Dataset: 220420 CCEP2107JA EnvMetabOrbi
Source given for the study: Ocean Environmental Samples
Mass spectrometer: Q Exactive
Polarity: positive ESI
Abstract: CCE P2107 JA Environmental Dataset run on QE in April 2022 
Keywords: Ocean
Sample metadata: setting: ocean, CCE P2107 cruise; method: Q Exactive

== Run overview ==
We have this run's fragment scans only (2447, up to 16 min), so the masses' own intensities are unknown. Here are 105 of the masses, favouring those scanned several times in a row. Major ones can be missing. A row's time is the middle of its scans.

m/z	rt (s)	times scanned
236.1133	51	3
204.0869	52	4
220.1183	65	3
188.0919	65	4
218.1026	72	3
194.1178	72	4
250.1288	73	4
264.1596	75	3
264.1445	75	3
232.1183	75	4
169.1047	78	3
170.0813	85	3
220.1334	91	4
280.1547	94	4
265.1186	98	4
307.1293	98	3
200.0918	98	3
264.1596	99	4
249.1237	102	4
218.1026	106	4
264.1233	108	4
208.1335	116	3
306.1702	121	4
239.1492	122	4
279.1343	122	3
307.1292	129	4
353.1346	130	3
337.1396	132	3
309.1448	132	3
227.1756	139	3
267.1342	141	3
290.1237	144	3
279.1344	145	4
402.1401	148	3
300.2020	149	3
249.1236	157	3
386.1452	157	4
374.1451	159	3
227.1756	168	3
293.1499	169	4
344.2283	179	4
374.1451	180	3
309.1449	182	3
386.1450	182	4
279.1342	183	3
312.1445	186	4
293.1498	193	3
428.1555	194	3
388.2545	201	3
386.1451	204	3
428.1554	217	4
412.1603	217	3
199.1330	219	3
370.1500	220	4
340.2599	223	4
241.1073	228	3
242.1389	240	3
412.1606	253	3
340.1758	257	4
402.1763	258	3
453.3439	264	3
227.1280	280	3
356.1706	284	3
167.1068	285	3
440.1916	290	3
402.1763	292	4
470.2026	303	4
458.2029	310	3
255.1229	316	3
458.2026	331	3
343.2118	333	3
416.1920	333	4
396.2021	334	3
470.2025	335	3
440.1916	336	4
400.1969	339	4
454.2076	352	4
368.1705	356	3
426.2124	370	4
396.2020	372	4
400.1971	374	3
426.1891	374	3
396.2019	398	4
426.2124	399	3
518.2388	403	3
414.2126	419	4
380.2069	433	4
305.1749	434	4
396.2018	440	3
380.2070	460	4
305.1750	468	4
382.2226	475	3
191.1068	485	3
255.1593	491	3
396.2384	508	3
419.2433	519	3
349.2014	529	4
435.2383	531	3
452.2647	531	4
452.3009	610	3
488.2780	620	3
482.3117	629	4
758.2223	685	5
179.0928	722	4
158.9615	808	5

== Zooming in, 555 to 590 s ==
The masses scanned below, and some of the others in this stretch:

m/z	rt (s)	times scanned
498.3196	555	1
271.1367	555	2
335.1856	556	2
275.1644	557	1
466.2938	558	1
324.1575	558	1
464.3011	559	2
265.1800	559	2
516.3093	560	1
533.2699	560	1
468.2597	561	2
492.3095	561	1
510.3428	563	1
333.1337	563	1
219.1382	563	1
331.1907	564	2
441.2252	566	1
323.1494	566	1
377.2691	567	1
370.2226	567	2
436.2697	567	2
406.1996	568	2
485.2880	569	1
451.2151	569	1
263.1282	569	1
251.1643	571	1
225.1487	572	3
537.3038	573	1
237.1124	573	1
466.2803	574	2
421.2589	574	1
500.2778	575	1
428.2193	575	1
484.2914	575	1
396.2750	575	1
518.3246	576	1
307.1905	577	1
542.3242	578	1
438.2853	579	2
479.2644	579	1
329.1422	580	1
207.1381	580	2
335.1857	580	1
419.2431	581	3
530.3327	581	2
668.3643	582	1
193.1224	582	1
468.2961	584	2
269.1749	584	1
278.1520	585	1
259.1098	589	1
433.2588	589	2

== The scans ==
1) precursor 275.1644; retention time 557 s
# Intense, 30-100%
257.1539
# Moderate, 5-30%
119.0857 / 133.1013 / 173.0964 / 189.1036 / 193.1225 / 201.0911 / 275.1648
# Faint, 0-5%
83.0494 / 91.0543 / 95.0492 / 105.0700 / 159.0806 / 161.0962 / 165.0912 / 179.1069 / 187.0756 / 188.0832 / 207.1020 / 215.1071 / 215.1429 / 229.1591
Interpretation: Ion formula C17H23O3+; adduct and structure open. Estimated probability 1.00.
Assigned peaks: 275.1648 precursor | 257.1539 C17H21O2+ (loss of H2O) | 201.0911 C13H13O2+ (loss of C4H10O) | 193.1225 C12H17O2+ (loss of C5H6O) | 187.0756 C12H11O2+ (loss of C5H12O) | 173.0964 C12H13O+ (loss of C5H10O2) | 119.0857 C9H11+ (loss of C8H12O3)

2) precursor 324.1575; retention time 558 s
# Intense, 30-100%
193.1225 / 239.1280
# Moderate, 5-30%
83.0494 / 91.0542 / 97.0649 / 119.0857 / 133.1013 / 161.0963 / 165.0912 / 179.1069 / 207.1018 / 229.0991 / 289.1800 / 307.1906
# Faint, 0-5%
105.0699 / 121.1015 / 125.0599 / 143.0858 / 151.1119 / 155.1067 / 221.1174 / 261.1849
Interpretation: Ion formula C14H27ClNO5+; adduct and structure open. Estimated probability 0.91.
Assigned peaks: 229.0991 C12H18ClO2+ | 193.1225 C12H17O2+ | 179.1069 C11H15O2+ | 165.0912 C10H13O2+ | 161.0963 C11H13O+ | 119.0857 C9H11+ | 105.0699 C8H9+ | 97.0649 C6H9O+ | 91.0542 C7H7+ | 83.0494 C5H7O+

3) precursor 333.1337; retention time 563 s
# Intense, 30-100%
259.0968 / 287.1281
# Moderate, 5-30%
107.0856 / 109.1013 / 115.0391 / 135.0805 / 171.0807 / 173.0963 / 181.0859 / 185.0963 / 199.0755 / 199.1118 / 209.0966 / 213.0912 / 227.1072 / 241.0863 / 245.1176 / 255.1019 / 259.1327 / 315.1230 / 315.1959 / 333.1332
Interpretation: C18H21O6+; most likely C18H20O6 as [M+H]+. No structure assigned. Estimated probability 0.89.
Assigned peaks: 333.1332 precursor | 315.1230 C18H19O5+ (loss of H2O) | 287.1281 C17H19O4+ (loss of CH2O2) | 259.1327 C16H19O3+ (loss of C2H2O3) | 259.0968 C15H15O4+ (loss of C3H6O2) | 255.1019 C16H15O3+ (loss of C2H6O3) | 245.1176 C15H17O3+ (loss of C3H4O3) | 241.0863 C15H13O3+ (loss of C3H8O3) | 227.1072 C15H15O2+ (loss of C3H6O4) | 213.0912 C14H13O2+ (loss of C4H8O4) | 209.0966 C15H13O+ (loss of C3H8O5) | 199.1118 C14H15O+ (loss of C4H6O5) | 199.0755 C13H11O2+ (loss of C5H10O4) | 185.0963 C13H13O+ (loss of C5H8O5) | 181.0859 C10H13O3+ (loss of C8H8O3) | 173.0963 C12H13O+ (loss of C6H8O5) | 171.0807 C12H11O+ (loss of C6H10O5) | 135.0805 C9H11O+ (loss of C9H10O5) | 115.0391 C5H7O3+ | 109.1013 C8H13+ | 107.0856 C8H11+

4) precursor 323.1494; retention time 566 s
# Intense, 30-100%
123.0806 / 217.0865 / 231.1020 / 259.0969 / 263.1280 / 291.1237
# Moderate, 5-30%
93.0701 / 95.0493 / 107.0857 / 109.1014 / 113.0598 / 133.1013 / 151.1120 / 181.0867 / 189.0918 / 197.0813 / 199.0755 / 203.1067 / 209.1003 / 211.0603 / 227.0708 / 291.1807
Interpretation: Ion formula C17H23O6+; adduct and structure open. Estimated probability 1.00.
Assigned peaks: 291.1237 C16H19O5+ (loss of CH4O) | 263.1280 C15H19O4+ (loss of C2H4O2) | 259.0969 C15H15O4+ | 231.1020 C14H15O3+ (loss of C3H8O3) | 227.0708 C14H11O3+ | 217.0865 C13H13O3+ (loss of C4H10O3) | 211.0603 C10H11O5+ (loss of C7H12O) | 203.1067 C13H15O2+ (loss of C4H8O4) | 197.0813 C10H13O4+ (loss of C7H10O2) | 189.0918 C12H13O2+ (loss of C5H10O4) | 181.0867 C10H13O3+ (loss of C7H10O3) | 151.1120 C10H15O+ (loss of C7H8O5) | 123.0806 C8H11O+ | 113.0598 C6H9O2+ | 109.1014 C8H13+ | 107.0857 C8H11+ | 95.0493 C6H7O+ | 93.0701 C7H9+

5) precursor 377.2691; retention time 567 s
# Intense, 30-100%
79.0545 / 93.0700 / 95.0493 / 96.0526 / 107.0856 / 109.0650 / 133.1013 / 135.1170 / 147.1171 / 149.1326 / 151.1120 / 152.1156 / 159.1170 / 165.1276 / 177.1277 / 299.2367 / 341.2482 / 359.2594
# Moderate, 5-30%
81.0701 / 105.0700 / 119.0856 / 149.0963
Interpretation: Ion formula C23H37O4+; adduct and structure open. Estimated probability 1.00.
Assigned peaks: 359.2594 C23H35O3+ (loss of H2O) | 341.2482 C23H33O2+ (loss of 2 H2O) | 299.2367 C21H31O+ (loss of C2H6O3) | 177.1277 C12H17O+ | 165.1276 C11H17O+ | 159.1170 C12H15+ | 151.1120 C10H15O+ | 149.1326 C11H17+ | 147.1171 C11H15+ | 135.1170 C10H15+ | 119.0856 C9H11+ | 109.0650 C7H9O+ | 107.0856 C8H11+ | 105.0700 C8H9+ | 95.0493 C6H7O+ | 93.0700 C7H9+ | 81.0701 C6H9+ | 79.0545 C6H7+

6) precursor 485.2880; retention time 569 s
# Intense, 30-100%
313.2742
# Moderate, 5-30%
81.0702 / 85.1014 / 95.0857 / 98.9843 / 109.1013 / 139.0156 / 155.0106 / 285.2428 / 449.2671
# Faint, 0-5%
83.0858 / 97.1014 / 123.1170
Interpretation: [M+H]+ of C22H45O9P. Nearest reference: LPG 16:0; the fit is partial.
Assigned peaks: 449.2671 C22H42O7P+ (loss of 2 H2O) | 313.2742 C19H37O3+ (loss of C3H9O6P) | 155.0106 C3H8O5P+ | 109.1013 C8H13+

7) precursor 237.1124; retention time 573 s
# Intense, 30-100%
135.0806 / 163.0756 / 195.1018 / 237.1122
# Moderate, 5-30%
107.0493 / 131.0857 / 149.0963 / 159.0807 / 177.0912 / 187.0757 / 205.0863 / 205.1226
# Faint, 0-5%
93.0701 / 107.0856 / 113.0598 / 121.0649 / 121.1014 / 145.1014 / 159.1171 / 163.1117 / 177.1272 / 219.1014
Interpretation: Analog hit: 1-acetyl-2,4-dimethoxybenzene | COc1ccc(C(C)=O)c(OC)c1 | [M+H]+ | delta +56.0262 | +C3H4O. So [M+H]+ of C13H16O4. Treat the relationship as a lead only.
Assigned peaks: 237.1122 precursor | 219.1014 C13H15O3+ (loss of H2O) | 195.1018 C11H15O3+ (loss of C2H2O) | 187.0757 C12H11O2+ | 177.0912 C11H13O2+ (loss of C2H4O2) | 163.0756 C10H11O2+ (loss of C3H6O2) | 159.0807 C11H11O+ (loss of C2H6O3) | 135.0806 C9H11O+ (loss of C4H6O3) | 121.0649 C8H9O+ (loss of C5H8O3) | 107.0493 C7H7O+ (loss of C6H10O3)

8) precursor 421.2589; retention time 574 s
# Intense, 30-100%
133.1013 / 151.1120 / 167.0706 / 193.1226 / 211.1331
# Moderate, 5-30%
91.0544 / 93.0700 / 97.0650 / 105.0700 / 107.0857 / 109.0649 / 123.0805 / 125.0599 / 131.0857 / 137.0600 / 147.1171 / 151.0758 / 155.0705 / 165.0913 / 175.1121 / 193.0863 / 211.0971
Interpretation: Ion formula C24H37O6+; adduct and structure open. Estimated probability 1.00.
Assigned peaks: 211.1331 C12H19O3+ | 211.0971 C11H15O4+ | 193.1226 C12H17O2+ | 193.0863 C11H13O3+ | 175.1121 C12H15O+ | 167.0706 C9H11O3+ | 165.0913 C10H13O2+ | 155.0705 C8H11O3+ | 151.1120 C10H15O+ | 151.0758 C9H11O2+ | 147.1171 C11H15+ | 137.0600 C8H9O2+ | 125.0599 C7H9O2+ | 123.0805 C8H11O+ | 109.0649 C7H9O+ | 107.0857 C8H11+ | 105.0700 C8H9+ | 97.0650 C6H9O+ | 93.0700 C7H9+ | 91.0544 C7H7+

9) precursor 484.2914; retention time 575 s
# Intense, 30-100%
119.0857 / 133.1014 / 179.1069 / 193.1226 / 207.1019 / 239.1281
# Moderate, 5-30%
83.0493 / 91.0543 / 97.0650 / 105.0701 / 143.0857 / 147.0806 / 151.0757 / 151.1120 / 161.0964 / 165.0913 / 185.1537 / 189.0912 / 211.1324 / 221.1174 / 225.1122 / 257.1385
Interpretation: C25H42NO8+; most likely C25H38O8 as [M+NH4]+. No structure assigned. Estimated probability 0.96.
Assigned peaks: 257.1385 C13H21O5+ | 239.1281 C13H19O4+ | 225.1122 C12H17O4+ | 221.1174 C13H17O3+ | 211.1324 C12H19O3+ | 207.1019 C12H15O3+ | 193.1226 C12H17O2+ | 189.0912 C12H13O2+ | 185.1537 C11H21O2+ | 179.1069 C11H15O2+ | 165.0913 C10H13O2+ | 161.0964 C11H13O+ | 151.1120 C10H15O+ | 151.0757 C9H11O2+ | 147.0806 C10H11O+ | 143.0857 C11H11+ | 119.0857 C9H11+ | 105.0701 C8H9+ | 97.0650 C6H9O+ | 91.0543 C7H7+ | 83.0493 C5H7O+

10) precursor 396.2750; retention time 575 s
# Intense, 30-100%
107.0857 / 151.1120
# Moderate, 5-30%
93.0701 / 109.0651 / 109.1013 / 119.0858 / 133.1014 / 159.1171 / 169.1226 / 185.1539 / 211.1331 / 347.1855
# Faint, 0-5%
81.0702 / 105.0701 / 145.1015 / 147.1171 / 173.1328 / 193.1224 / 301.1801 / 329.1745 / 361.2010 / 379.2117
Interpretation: C22H38NO5+; most likely C22H34O5 as [M+NH4]+. No structure assigned. Estimated probability 0.98.
Assigned peaks: 301.1801 C19H25O3+ | 211.1331 C12H19O3+ (loss of C10H19NO2) | 193.1224 C12H17O2+ | 185.1539 C11H21O2+ | 173.1328 C13H17+ | 169.1226 C10H17O2+ | 159.1171 C12H15+ | 151.1120 C10H15O+ | 147.1171 C11H15+ | 119.0858 C9H11+ | 109.1013 C8H13+ | 109.0651 C7H9O+ | 107.0857 C8H11+ | 105.0701 C8H9+ | 93.0701 C7H9+ | 81.0702 C6H9+

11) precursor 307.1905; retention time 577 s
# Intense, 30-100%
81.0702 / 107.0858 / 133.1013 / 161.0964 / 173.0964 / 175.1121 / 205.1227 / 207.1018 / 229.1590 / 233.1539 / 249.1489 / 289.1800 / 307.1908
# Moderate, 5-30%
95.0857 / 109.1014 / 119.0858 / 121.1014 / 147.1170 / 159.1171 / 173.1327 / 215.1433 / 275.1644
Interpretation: Ion formula C18H27O4+; adduct and structure open. Estimated probability 1.00.
Assigned peaks: 307.1908 precursor | 289.1800 C18H25O3+ (loss of H2O) | 275.1644 C17H23O3+ (loss of CH4O) | 249.1489 C15H21O3+ (loss of C3H6O) | 233.1539 C15H21O2+ (loss of C3H6O2) | 229.1590 C16H21O+ (loss of C2H6O3) | 215.1433 C15H19O+ (loss of C3H8O3) | 207.1018 C12H15O3+ (loss of C6H12O) | 205.1227 C13H17O2+ (loss of C5H10O2) | 175.1121 C12H15O+ (loss of C6H12O3) | 173.1327 C13H17+ (loss of C5H10O4) | 173.0964 C12H13O+ (loss of C6H14O3) | 161.0964 C11H13O+ (loss of C7H14O3) | 159.1171 C12H15+ (loss of C6H12O4) | 147.1170 C11H15+ (loss of C7H12O4) | 119.0858 C9H11+ (loss of C9H16O4) | 109.1014 C8H13+ (loss of C10H14O4) | 107.0858 C8H11+ | 95.0857 C7H11+ | 81.0702 C6H9+

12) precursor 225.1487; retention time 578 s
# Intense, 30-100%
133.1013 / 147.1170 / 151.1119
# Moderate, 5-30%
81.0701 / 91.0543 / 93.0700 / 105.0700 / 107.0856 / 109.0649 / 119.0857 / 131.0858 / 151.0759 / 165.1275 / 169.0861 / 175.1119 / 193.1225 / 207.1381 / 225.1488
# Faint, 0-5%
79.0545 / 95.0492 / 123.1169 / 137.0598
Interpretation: C13H21O3+; most likely C13H20O3 as [M+H]+. No structure assigned. Estimated probability 0.96.
Chance of each structure for C13H20O3 [M+H]+: Methyl jasmonate, CCC=CCC1C(=O)CCC1CC(=O)OC (0.22) | something else (0.78)
Assigned peaks: 225.1488 precursor | 207.1381 C13H19O2+ (loss of H2O) | 193.1225 C12H17O2+ (loss of CH4O) | 175.1119 C12H15O+ | 169.0861 C9H13O3+ (loss of C4H8) | 165.1275 C11H17O+ (loss of C2H4O2) | 151.1119 C10H15O+ (loss of C3H6O2) | 151.0759 C9H11O2+ (loss of C4H10O) | 147.1170 C11H15+ (loss of C2H6O3) | 137.0598 C8H9O2+ (loss of C5H12O) | 119.0857 C9H11+ (loss of C4H10O3) | 109.0649 C7H9O+ (loss of C6H12O2) | 107.0856 C8H11+ (loss of C5H10O3) | 105.0700 C8H9+ (loss of C5H12O3) | 93.0700 C7H9+ (loss of C6H12O3) | 91.0543 C7H7+ (loss of C6H14O3) | 81.0701 C6H9+ (loss of C7H12O3)

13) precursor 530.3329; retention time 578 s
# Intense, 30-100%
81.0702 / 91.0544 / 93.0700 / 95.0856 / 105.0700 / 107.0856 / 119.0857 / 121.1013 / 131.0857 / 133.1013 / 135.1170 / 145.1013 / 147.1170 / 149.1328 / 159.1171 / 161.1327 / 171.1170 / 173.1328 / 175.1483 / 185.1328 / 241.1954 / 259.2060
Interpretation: Ion formula C27H48NO9+; adduct and structure open. Estimated probability 0.97.
Assigned peaks: 259.2060 C18H27O+ | 241.1954 C18H25+ | 185.1328 C14H17+ | 175.1483 C13H19+ | 173.1328 C13H17+ | 171.1170 C13H15+ | 161.1327 C12H17+ | 159.1171 C12H15+ | 149.1328 C11H17+ | 147.1170 C11H15+ | 135.1170 C10H15+ | 119.0857 C9H11+ | 107.0856 C8H11+ | 105.0700 C8H9+ | 95.0856 C7H11+ | 93.0700 C7H9+ | 91.0544 C7H7+ | 81.0702 C6H9+

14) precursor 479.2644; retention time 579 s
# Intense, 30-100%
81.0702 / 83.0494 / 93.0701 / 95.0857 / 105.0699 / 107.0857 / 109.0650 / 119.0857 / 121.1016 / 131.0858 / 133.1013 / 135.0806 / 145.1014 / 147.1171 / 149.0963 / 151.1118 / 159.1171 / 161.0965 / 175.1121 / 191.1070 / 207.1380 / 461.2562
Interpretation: C26H39O8+; most likely C26H38O8 as [M+H]+. No structure assigned. Estimated probability 0.84.
Assigned peaks: 207.1380 C13H19O2+ | 191.1070 C12H15O2+ | 175.1121 C12H15O+ | 161.0965 C11H13O+ | 159.1171 C12H15+ | 151.1118 C10H15O+ | 147.1171 C11H15+ | 135.0806 C9H11O+ | 119.0857 C9H11+ | 109.0650 C7H9O+ | 107.0857 C8H11+ | 105.0699 C8H9+ | 95.0857 C7H11+ | 93.0701 C7H9+ | 83.0494 C5H7O+ | 81.0702 C6H9+

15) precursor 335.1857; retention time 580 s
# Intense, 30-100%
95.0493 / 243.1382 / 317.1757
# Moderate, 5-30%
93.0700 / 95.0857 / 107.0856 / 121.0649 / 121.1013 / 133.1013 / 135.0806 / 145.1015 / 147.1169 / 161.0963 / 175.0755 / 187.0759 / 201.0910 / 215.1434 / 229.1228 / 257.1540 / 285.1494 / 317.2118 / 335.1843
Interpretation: Ion formula C19H27O5+; adduct and structure open. Estimated probability 1.00.
Assigned peaks: 335.1843 precursor | 317.1757 C19H25O4+ (loss of H2O) | 285.1494 C18H21O3+ | 257.1540 C17H21O2+ (loss of C2H6O3) | 243.1382 C16H19O2+ (loss of C3H8O3) | 229.1228 C15H17O2+ (loss of C4H10O3) | 215.1434 C15H19O+ (loss of C4H8O4) | 201.0910 C13H13O2+ (loss of C6H14O3) | 187.0759 C12H11O2+ (loss of C7H16O3) | 175.0755 C11H11O2+ (loss of C8H16O3) | 161.0963 C11H13O+ (loss of C8H14O4) | 147.1169 C11H15+ (loss of C8H12O5) | 135.0806 C9H11O+ | 121.0649 C8H9O+ | 107.0856 C8H11+ | 95.0857 C7H11+ | 95.0493 C6H7O+ | 93.0700 C7H9+

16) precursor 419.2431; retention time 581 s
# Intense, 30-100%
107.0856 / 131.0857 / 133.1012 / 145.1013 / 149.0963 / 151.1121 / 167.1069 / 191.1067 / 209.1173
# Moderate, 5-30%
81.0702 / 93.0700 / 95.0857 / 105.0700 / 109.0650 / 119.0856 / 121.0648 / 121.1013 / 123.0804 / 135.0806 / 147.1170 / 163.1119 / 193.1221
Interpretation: Ion formula C24H35O6+; adduct and structure open. Estimated probability 0.99.
Assigned peaks: 209.1173 C12H17O3+ | 193.1221 C12H17O2+ | 191.1067 C12H15O2+ | 167.1069 C10H15O2+ | 163.1119 C11H15O+ | 151.1121 C10H15O+ | 147.1170 C11H15+ | 135.0806 C9H11O+ | 123.0804 C8H11O+ | 121.0648 C8H9O+ | 119.0856 C9H11+ | 109.0650 C7H9O+ | 107.0856 C8H11+ | 105.0700 C8H9+ | 95.0857 C7H11+ | 93.0700 C7H9+ | 81.0702 C6H9+

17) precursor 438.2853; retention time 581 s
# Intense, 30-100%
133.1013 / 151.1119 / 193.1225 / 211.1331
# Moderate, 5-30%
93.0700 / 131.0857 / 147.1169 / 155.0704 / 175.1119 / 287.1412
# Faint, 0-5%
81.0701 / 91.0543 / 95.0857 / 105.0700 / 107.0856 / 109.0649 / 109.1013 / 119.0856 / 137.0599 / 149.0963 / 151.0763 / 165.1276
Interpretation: Ion formula C24H40NO6+; adduct and structure open. Estimated probability 1.00.
Assigned peaks: 211.1331 C12H19O3+ | 193.1225 C12H17O2+ | 175.1119 C12H15O+ | 155.0704 C8H11O3+ | 151.1119 C10H15O+ | 147.1169 C11H15+ | 137.0599 C8H9O2+ | 109.0649 C7H9O+ | 107.0856 C8H11+ | 105.0700 C8H9+ | 93.0700 C7H9+ | 91.0543 C7H7+

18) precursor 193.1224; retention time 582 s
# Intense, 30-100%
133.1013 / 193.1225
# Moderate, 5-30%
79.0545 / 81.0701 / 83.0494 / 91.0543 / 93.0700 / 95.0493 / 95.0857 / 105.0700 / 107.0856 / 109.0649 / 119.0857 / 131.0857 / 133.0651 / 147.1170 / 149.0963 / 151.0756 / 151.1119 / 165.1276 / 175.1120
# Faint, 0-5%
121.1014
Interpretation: Ion formula C12H17O2+; adduct and structure open. Possibly formed in the source. Estimated probability 1.00.
Assigned peaks: 193.1225 precursor | 175.1120 C12H15O+ (loss of H2O) | 165.1276 C11H17O+ (loss of CO) | 151.1119 C10H15O+ (loss of C2H2O) | 151.0756 C9H11O2+ (loss of C3H6) | 147.1170 C11H15+ (loss of CH2O2) | 133.0651 C9H9O+ (loss of C3H8O) | 119.0857 C9H11+ (loss of C3H6O2) | 109.0649 C7H9O+ (loss of C5H8O) | 107.0856 C8H11+ (loss of C4H6O2) | 105.0700 C8H9+ (loss of C4H8O2) | 95.0857 C7H11+ (loss of C5H6O2) | 95.0493 C6H7O+ (loss of C6H10O) | 93.0700 C7H9+ (loss of C5H8O2) | 91.0543 C7H7+ (loss of C5H10O2) | 83.0494 C5H7O+ (loss of C7H10O) | 81.0701 C6H9+ (loss of C6H8O2) | 79.0545 C6H7+ (loss of C6H10O2)

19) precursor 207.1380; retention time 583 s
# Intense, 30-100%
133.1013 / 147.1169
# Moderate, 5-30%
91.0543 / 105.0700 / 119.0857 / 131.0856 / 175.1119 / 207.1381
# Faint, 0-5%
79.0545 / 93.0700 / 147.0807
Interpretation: Ion formula C13H19O2+; adduct and structure open. Estimated probability 1.00.
Assigned peaks: 207.1381 precursor | 175.1119 C12H15O+ (loss of CH4O) | 147.1169 C11H15+ (loss of C2H4O2) | 119.0857 C9H11+ (loss of C4H8O2) | 105.0700 C8H9+ (loss of C5H10O2) | 91.0543 C7H7+ (loss of C6H12O2)

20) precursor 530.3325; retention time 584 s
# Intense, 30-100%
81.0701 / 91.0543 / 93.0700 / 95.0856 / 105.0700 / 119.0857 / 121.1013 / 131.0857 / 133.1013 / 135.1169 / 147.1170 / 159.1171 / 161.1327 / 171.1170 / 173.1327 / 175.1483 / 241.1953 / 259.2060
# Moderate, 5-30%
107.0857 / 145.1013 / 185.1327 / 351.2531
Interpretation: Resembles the [M+NH4]+ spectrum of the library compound (C=C1C(OC2OC(CO)C(O)C(O)C2O)CC2C(C)(C)C(O)CCC2(C)C1CCC(C)=CCO, m/z 502.3374); the precursor differs by +CO. Ion C27H48NO9+, neutral C27H44O9. The scaffold is a hypothesis.
Assigned peaks: 241.1953 C18H25+ | 185.1327 C14H17+ | 175.1483 C13H19+ | 173.1327 C13H17+ | 171.1170 C13H15+ | 161.1327 C12H17+ | 159.1171 C12H15+ | 147.1170 C11H15+ | 135.1169 C10H15+ | 119.0857 C9H11+ | 107.0857 C8H11+ | 105.0700 C8H9+ | 95.0856 C7H11+ | 93.0700 C7H9+ | 91.0543 C7H7+ | 81.0701 C6H9+

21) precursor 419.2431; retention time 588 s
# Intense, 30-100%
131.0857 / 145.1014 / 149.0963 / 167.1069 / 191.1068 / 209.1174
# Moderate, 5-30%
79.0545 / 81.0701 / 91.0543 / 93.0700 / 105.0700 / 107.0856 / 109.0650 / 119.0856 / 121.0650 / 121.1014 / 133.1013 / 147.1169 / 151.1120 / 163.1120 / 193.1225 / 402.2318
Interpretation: Ion formula C24H35O6+; adduct and structure open. Estimated probability 0.99.
Assigned peaks: 209.1174 C12H17O3+ | 193.1225 C12H17O2+ | 191.1068 C12H15O2+ | 167.1069 C10H15O2+ | 163.1120 C11H15O+ | 151.1120 C10H15O+ | 147.1169 C11H15+ | 121.0650 C8H9O+ | 119.0856 C9H11+ | 109.0650 C7H9O+ | 107.0856 C8H11+ | 105.0700 C8H9+ | 93.0700 C7H9+ | 91.0543 C7H7+ | 81.0701 C6H9+ | 79.0545 C6H7+

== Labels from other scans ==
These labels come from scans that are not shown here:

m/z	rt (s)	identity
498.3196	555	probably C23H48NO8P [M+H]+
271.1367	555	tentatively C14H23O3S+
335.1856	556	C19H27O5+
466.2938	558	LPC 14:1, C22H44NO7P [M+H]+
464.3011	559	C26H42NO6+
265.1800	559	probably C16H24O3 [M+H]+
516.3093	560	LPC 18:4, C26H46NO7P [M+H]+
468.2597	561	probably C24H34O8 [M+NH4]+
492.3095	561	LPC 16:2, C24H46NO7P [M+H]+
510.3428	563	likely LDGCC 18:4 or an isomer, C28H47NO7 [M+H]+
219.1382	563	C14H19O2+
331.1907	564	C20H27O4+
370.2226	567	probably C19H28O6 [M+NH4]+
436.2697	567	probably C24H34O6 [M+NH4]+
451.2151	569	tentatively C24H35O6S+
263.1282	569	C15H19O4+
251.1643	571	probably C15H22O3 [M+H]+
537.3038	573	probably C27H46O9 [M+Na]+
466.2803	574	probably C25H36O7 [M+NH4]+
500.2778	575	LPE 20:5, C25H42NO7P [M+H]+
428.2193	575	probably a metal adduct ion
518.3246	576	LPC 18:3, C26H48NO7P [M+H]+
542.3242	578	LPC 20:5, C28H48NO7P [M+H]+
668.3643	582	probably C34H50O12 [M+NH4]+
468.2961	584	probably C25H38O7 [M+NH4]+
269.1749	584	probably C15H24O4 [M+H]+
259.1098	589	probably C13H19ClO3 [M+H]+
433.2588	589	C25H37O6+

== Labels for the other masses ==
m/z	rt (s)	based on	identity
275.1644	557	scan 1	C17H23O3+
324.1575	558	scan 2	C14H27ClNO5+
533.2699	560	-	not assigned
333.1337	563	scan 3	probably C18H20O6 [M+H]+
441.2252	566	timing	probably [M+Na]+ of the molecule that gives 436.2697 (C24H34O6)
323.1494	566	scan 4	C17H23O6+
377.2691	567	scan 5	C23H37O4+
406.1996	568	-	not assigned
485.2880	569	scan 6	tentatively LPG 16:0 or an isomer, C22H45O9P [M+H]+
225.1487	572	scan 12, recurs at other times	probably C13H20O3 [M+H]+ (perhaps background, or a peak's tail)
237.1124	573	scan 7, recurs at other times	probably C13H16O4 [M+H]+ (perhaps background, or a peak's tail)
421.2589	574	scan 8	C24H37O6+
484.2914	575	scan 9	probably C25H38O8 [M+NH4]+
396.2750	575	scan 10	probably C22H34O5 [M+NH4]+
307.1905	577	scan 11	C18H27O4+
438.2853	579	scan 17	C24H40NO6+
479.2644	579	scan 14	probably C26H38O8 [M+H]+
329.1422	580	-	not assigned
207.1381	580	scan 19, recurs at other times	C13H19O2+ (perhaps background, or a peak's tail)
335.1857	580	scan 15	C19H27O5+
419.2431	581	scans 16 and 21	C24H35O6+
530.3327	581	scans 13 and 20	probably C27H44O9 [M+NH4]+
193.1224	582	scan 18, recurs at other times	C12H17O2+ (perhaps background, or a peak's tail)
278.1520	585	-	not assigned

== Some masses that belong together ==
- At 567 s, 2 masses probably come from one molecule, C24H34O6: 436.2697 [M+NH4]+ and 441.2252 [M+Na]+.